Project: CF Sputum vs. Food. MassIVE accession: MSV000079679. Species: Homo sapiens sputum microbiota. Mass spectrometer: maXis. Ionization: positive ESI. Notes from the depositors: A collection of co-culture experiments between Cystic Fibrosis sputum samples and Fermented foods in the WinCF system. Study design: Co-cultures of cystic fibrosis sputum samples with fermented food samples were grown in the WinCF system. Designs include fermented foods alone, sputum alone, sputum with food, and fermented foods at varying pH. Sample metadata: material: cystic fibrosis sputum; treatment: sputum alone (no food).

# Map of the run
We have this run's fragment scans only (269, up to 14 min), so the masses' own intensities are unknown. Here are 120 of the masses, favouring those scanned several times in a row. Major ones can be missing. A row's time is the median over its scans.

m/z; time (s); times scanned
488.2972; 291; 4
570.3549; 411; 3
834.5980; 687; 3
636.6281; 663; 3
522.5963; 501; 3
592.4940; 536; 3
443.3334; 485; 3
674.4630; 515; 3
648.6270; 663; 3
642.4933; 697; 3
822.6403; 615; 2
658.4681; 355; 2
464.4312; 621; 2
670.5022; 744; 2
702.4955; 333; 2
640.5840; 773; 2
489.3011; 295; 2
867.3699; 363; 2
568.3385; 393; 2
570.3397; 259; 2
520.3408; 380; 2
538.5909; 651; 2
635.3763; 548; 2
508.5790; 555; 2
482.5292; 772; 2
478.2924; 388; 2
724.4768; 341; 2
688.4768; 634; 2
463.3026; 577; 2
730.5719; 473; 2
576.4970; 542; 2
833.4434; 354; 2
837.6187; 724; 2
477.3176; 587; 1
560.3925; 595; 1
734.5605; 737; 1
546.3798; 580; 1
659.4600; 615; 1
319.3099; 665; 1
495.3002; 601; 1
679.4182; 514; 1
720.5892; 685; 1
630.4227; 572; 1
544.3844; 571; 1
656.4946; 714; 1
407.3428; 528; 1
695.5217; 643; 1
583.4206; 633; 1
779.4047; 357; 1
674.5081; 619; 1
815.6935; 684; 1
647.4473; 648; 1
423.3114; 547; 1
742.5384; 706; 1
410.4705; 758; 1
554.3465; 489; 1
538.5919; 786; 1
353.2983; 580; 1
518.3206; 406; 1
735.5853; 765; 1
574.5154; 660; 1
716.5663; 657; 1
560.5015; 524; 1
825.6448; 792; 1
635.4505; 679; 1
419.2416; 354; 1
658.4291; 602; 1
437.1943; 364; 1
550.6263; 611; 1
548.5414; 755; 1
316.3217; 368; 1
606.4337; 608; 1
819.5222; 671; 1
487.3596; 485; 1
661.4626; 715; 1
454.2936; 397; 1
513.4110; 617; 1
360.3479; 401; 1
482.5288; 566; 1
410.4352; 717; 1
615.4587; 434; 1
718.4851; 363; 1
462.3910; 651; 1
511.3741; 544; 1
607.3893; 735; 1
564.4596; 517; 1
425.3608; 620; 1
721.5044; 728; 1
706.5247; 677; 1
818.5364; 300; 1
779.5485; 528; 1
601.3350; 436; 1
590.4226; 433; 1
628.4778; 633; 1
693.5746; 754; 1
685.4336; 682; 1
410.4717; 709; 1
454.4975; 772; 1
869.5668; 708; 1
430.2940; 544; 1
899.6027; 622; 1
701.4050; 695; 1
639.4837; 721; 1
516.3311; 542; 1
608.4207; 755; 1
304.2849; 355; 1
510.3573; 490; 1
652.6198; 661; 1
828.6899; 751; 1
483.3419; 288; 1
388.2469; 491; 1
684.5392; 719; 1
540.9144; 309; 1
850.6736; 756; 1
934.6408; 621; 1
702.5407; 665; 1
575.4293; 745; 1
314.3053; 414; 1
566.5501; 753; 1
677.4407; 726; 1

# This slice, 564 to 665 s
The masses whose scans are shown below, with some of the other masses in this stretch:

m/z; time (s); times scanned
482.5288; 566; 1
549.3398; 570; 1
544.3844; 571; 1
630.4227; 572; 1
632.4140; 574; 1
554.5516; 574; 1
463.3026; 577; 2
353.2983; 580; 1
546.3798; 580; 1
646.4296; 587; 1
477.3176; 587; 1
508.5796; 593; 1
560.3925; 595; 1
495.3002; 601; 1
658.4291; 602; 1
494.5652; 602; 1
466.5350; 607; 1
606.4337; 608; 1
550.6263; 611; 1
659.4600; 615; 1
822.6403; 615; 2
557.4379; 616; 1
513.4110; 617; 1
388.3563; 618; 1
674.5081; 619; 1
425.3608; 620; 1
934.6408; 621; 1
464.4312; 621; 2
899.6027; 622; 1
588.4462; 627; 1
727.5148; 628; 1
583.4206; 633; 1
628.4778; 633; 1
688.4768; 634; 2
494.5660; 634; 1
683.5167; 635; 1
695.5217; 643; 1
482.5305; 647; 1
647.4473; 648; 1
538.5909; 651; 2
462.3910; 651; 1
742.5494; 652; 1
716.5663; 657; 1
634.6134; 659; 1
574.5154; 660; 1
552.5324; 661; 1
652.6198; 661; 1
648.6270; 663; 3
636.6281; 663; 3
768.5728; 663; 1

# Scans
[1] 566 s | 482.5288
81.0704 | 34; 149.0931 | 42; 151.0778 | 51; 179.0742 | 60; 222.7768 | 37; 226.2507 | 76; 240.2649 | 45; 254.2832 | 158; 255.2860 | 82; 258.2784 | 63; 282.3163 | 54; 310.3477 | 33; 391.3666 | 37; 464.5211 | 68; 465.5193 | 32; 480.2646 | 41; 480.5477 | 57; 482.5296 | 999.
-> Ion formula probably C32H68NO+. This scan alone may not settle the call.

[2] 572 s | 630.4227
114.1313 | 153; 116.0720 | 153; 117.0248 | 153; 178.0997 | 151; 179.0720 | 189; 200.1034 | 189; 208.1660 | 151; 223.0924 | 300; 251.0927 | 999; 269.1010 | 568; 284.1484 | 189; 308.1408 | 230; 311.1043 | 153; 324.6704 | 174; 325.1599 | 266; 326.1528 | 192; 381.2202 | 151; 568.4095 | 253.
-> No annotation.

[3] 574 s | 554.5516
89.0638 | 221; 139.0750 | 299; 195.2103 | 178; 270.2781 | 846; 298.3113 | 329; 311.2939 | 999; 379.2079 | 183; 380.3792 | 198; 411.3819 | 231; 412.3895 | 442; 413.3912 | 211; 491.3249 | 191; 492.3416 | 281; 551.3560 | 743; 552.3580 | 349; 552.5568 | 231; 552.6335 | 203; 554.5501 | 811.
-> Ion formula probably C35H72NO3+. This scan alone may not settle the call. Much of the strong signal is not assigned to this ion.

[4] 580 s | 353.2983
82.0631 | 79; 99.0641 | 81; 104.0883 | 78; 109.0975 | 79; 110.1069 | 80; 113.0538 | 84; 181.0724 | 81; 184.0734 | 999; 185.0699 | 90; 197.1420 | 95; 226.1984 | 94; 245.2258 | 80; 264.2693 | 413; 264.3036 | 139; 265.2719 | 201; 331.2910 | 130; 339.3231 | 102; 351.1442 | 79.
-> No annotation.

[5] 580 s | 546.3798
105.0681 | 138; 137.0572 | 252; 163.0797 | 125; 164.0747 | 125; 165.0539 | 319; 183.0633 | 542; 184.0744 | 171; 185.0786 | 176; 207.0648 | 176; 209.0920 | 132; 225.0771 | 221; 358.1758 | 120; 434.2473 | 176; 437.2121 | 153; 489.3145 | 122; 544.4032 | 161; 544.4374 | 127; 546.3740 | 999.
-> Not annotated.

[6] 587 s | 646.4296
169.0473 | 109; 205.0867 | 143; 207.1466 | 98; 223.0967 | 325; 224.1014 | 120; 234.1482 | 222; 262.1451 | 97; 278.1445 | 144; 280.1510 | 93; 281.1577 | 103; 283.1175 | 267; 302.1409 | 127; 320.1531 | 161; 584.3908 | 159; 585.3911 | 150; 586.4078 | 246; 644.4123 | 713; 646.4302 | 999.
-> Neutral losses: C2H4O2 to 586.4078.

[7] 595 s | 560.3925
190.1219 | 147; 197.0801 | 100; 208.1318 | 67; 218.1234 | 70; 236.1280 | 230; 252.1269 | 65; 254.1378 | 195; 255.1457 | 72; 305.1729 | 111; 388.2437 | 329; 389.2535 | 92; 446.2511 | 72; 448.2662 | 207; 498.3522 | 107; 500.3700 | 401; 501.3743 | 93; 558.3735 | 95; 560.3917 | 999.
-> Assigned ions: 500.3700 C29H51NNaO4+, 236.1280 C13H18NO3+. Ion C31H55NNaO6+, likely [M+Na]+ of C31H55NO6; structure open.

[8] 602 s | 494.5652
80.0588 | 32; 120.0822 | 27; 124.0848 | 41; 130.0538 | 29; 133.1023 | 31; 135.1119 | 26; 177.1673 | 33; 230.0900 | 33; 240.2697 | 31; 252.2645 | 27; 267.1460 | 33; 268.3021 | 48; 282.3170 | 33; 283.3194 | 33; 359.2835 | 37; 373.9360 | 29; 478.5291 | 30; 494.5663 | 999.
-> Fragments: 282.3170 C19H40N+, 240.2697 C16H34N+. Ion formula probably C34H72N+.

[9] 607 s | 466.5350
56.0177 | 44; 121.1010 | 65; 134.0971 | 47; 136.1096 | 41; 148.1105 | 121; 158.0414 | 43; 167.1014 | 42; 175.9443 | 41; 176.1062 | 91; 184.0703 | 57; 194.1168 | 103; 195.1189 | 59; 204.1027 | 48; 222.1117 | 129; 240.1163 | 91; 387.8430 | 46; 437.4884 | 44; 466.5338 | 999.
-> Fragments with one fitting formula: 134.0971 C9H12N+, 121.1010 C9H13+.

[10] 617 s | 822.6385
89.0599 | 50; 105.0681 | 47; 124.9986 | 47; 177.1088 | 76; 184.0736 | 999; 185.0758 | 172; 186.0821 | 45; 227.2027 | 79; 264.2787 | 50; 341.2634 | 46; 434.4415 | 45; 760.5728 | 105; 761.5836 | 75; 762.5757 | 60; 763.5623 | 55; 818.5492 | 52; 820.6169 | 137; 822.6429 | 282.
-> Fragment formulas: 763.5623 C45H80O7P+, 761.5836 C46H82O6P+. Lipid PC O-40:5 (C48H88NO7P, [M+H]+); chains and positions are not fixed.

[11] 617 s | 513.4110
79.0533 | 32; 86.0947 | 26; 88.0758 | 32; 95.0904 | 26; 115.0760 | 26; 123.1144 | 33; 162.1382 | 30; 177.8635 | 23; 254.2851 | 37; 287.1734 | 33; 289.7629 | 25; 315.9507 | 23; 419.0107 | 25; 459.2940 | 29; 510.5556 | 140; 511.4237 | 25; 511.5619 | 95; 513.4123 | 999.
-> Fragments with one fitting formula: 115.0760 C6H11O2+, 88.0758 C4H10NO+.

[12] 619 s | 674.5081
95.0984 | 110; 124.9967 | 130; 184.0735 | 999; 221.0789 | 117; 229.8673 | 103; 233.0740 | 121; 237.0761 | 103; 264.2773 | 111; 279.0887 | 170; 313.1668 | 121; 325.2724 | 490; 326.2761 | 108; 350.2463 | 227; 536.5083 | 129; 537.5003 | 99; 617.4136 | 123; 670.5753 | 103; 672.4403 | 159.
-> Level 4: C37H73NO7P+.

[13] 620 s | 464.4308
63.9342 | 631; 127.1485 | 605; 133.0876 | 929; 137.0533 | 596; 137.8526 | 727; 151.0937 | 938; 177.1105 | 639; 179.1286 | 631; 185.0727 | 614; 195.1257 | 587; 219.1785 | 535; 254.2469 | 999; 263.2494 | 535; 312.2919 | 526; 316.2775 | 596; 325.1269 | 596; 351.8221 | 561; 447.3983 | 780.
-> Peaks explained: 179.1286 C8H19O4+, 127.1485 C9H19+. Ion formula probably C26H58NO5+. Much of the strong signal is not assigned to this ion.

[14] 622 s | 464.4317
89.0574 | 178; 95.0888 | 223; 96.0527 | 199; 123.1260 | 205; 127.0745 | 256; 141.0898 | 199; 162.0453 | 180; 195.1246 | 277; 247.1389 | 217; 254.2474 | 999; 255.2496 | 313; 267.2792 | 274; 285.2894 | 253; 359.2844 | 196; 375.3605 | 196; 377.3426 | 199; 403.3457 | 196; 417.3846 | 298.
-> Unknown.

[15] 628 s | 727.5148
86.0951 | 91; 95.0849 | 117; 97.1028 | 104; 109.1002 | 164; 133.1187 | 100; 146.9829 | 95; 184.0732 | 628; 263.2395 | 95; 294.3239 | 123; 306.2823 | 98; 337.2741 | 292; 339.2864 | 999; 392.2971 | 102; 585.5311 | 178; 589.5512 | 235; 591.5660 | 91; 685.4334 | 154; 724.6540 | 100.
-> Fragments with one fitting formula: 95.0849 C7H11+.

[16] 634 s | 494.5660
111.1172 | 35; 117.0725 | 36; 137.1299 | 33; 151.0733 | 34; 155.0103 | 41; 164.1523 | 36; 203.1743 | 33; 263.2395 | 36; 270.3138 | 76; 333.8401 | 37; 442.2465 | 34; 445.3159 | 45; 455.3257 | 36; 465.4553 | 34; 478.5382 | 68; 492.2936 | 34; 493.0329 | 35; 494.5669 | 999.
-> Ion formula probably C34H72N+.

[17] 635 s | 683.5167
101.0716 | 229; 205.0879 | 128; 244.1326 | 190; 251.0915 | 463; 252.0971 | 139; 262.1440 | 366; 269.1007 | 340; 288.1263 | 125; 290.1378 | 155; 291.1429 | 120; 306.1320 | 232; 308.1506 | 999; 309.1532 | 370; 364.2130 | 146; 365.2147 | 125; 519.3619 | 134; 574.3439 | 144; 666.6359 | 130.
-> Fragments with one fitting formula: 101.0716 C4H9N2O+.

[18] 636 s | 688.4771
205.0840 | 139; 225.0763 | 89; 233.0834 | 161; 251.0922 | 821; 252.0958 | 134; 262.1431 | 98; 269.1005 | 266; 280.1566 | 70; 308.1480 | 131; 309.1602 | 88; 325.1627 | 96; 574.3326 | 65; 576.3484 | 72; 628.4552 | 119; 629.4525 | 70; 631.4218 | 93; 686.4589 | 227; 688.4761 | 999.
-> Neutral losses: C2H4O2 to 628.4552.

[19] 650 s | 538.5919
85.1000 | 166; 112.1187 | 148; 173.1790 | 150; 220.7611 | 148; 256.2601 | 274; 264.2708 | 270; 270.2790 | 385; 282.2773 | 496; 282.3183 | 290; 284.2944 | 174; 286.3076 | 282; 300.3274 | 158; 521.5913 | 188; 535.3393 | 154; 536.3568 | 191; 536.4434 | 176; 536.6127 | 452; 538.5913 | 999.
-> Unassigned.

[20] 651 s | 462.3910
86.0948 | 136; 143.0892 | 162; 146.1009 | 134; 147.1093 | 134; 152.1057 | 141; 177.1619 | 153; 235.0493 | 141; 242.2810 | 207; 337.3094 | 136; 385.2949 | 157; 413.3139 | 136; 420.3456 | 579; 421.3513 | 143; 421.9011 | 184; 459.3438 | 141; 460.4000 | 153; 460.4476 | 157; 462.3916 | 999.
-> Neutral losses: C3H6 to 420.3456.

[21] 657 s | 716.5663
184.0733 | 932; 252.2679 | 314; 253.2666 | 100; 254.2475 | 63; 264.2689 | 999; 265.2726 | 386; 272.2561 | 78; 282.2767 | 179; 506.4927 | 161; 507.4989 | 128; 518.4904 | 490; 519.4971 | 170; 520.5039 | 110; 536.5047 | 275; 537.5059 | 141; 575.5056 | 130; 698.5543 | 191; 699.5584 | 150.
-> Neutral losses: H2O to 698.5543, C6H12O6 to 536.5047.

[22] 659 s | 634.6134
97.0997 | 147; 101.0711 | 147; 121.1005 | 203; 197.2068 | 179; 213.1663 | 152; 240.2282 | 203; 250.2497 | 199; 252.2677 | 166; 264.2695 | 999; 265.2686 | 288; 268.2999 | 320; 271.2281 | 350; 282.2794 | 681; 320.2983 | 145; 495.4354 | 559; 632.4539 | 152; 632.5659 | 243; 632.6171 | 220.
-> Assigned product ions: 282.2794 C18H36NO+, 264.2695 C18H34N+. The fragments point to ceramide: Cer 18:1;O2/23:1, C41H79NO3, [M+H]+.

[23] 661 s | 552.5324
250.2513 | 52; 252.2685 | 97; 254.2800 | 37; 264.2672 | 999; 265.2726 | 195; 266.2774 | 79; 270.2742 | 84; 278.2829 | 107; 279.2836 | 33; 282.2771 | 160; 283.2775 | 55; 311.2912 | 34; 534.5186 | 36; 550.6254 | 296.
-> Ion formula probably C35H70NO3+. This scan alone may not settle the call.

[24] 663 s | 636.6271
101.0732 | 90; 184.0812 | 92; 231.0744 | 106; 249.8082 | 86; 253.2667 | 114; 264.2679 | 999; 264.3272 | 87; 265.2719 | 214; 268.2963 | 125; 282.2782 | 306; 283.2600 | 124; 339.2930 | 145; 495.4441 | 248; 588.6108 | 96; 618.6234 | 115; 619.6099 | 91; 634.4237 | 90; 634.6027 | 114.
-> Lipid: Cer 18:1;O2/23:0 (C41H81NO3, [M+H]+).

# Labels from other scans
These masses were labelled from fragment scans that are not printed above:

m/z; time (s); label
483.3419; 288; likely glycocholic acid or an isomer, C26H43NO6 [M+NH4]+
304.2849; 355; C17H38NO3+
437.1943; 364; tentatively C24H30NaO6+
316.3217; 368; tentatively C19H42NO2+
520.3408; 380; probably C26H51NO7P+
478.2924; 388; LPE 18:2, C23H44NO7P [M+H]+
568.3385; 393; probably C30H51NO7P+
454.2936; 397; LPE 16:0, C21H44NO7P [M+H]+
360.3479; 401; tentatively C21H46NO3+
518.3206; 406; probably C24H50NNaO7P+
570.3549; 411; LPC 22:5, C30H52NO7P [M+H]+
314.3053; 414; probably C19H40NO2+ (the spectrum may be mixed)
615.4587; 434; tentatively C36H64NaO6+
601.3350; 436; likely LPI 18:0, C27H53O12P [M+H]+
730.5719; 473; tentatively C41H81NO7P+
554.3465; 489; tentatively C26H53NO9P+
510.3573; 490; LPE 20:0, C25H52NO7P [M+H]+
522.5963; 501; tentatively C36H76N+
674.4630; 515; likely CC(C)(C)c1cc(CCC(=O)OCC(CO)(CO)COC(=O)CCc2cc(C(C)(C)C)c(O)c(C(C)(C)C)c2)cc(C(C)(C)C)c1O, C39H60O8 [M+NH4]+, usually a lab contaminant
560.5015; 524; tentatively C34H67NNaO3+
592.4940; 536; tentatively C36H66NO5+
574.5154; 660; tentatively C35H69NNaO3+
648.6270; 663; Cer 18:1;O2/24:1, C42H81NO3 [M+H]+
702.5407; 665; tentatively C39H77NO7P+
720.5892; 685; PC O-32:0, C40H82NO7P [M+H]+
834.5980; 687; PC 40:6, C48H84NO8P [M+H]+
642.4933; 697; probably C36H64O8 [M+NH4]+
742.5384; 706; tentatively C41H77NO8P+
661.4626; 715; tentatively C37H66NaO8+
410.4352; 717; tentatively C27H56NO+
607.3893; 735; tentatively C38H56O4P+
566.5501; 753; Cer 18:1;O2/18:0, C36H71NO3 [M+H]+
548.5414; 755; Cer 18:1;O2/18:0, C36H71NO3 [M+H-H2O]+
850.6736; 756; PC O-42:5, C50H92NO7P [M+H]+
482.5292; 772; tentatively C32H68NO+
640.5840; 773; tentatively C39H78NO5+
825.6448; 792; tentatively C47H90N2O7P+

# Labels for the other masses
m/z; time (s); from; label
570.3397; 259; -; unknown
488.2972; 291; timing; probably [M+Na]+ of the molecule that gives 483.3419 (likely glycocholic acid or an isomer)
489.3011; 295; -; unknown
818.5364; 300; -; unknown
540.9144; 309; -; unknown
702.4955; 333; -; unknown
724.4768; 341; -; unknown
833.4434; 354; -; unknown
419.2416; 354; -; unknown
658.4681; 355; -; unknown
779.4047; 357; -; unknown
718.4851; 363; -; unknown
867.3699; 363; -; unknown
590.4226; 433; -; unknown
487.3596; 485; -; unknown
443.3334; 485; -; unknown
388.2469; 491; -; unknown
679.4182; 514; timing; probably [M+Na]+ of the molecule that gives 674.4630 (C39H60O8), usually a lab contaminant
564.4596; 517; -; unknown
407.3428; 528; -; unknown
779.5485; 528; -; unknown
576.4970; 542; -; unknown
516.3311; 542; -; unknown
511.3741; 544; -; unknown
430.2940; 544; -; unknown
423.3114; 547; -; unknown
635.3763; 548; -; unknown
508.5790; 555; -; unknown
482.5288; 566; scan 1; tentatively C32H68NO+
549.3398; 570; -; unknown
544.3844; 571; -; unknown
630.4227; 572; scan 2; unknown
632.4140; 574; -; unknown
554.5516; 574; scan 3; tentatively C35H72NO3+ (the spectrum may be mixed)
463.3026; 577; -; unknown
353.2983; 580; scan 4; unknown
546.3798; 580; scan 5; unknown
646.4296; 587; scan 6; unknown
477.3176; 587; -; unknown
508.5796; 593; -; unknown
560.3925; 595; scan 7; probably C31H55NO6 [M+Na]+
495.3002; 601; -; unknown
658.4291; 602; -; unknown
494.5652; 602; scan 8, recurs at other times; tentatively C34H72N+ (perhaps background, or a peak's tail)
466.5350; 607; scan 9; unknown
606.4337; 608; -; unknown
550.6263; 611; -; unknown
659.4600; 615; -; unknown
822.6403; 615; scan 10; PC O-40:5, C48H88NO7P [M+H]+
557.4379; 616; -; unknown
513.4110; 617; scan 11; unknown
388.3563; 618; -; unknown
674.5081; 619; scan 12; C37H73NO7P+
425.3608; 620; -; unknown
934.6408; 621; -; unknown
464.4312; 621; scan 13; tentatively C26H58NO5+ (the spectrum may be mixed)
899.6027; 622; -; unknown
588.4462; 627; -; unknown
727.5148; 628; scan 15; unknown
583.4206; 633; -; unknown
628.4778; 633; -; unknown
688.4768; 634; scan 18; unknown
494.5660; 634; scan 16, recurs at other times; tentatively C34H72N+ (perhaps background, or a peak's tail)
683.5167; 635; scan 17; unknown
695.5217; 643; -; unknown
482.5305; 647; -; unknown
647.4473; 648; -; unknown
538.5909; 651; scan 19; unknown
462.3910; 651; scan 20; unknown
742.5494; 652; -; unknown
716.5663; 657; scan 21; unknown
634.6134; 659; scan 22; Cer 18:1;O2/23:1, C41H79NO3 [M+H]+
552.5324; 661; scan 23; tentatively C35H70NO3+
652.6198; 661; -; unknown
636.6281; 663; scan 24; Cer 18:1;O2/23:0, C41H81NO3 [M+H]+
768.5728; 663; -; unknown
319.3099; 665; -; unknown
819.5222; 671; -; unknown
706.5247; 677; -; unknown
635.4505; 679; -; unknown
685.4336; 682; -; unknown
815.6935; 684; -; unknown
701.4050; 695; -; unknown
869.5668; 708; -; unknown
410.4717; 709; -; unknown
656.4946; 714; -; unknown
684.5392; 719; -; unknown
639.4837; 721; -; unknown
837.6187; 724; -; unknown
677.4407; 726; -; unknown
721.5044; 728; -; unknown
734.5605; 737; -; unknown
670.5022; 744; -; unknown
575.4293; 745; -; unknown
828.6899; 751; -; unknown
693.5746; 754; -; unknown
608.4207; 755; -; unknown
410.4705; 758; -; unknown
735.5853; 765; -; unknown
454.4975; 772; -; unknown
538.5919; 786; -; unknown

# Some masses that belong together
- At 288 s, 2 masses probably come from one molecule, likely glycocholic acid or an isomer (C26H43NO6): 483.3419 [M+NH4]+ and 488.2972 [M+Na]+.
- At 515 s, 2 masses probably come from one molecule, likely CC(C)(C)c1cc(CCC(=O)OCC(CO)(CO)COC(=O)CCc2cc(C(C)(C)C)c(O)c(C(C)(C)C)c2)cc(C(C)(C)C)c1O (C39H60O8), usually a lab contaminant: 674.4630 [M+NH4]+ and 679.4182 [M+Na]+.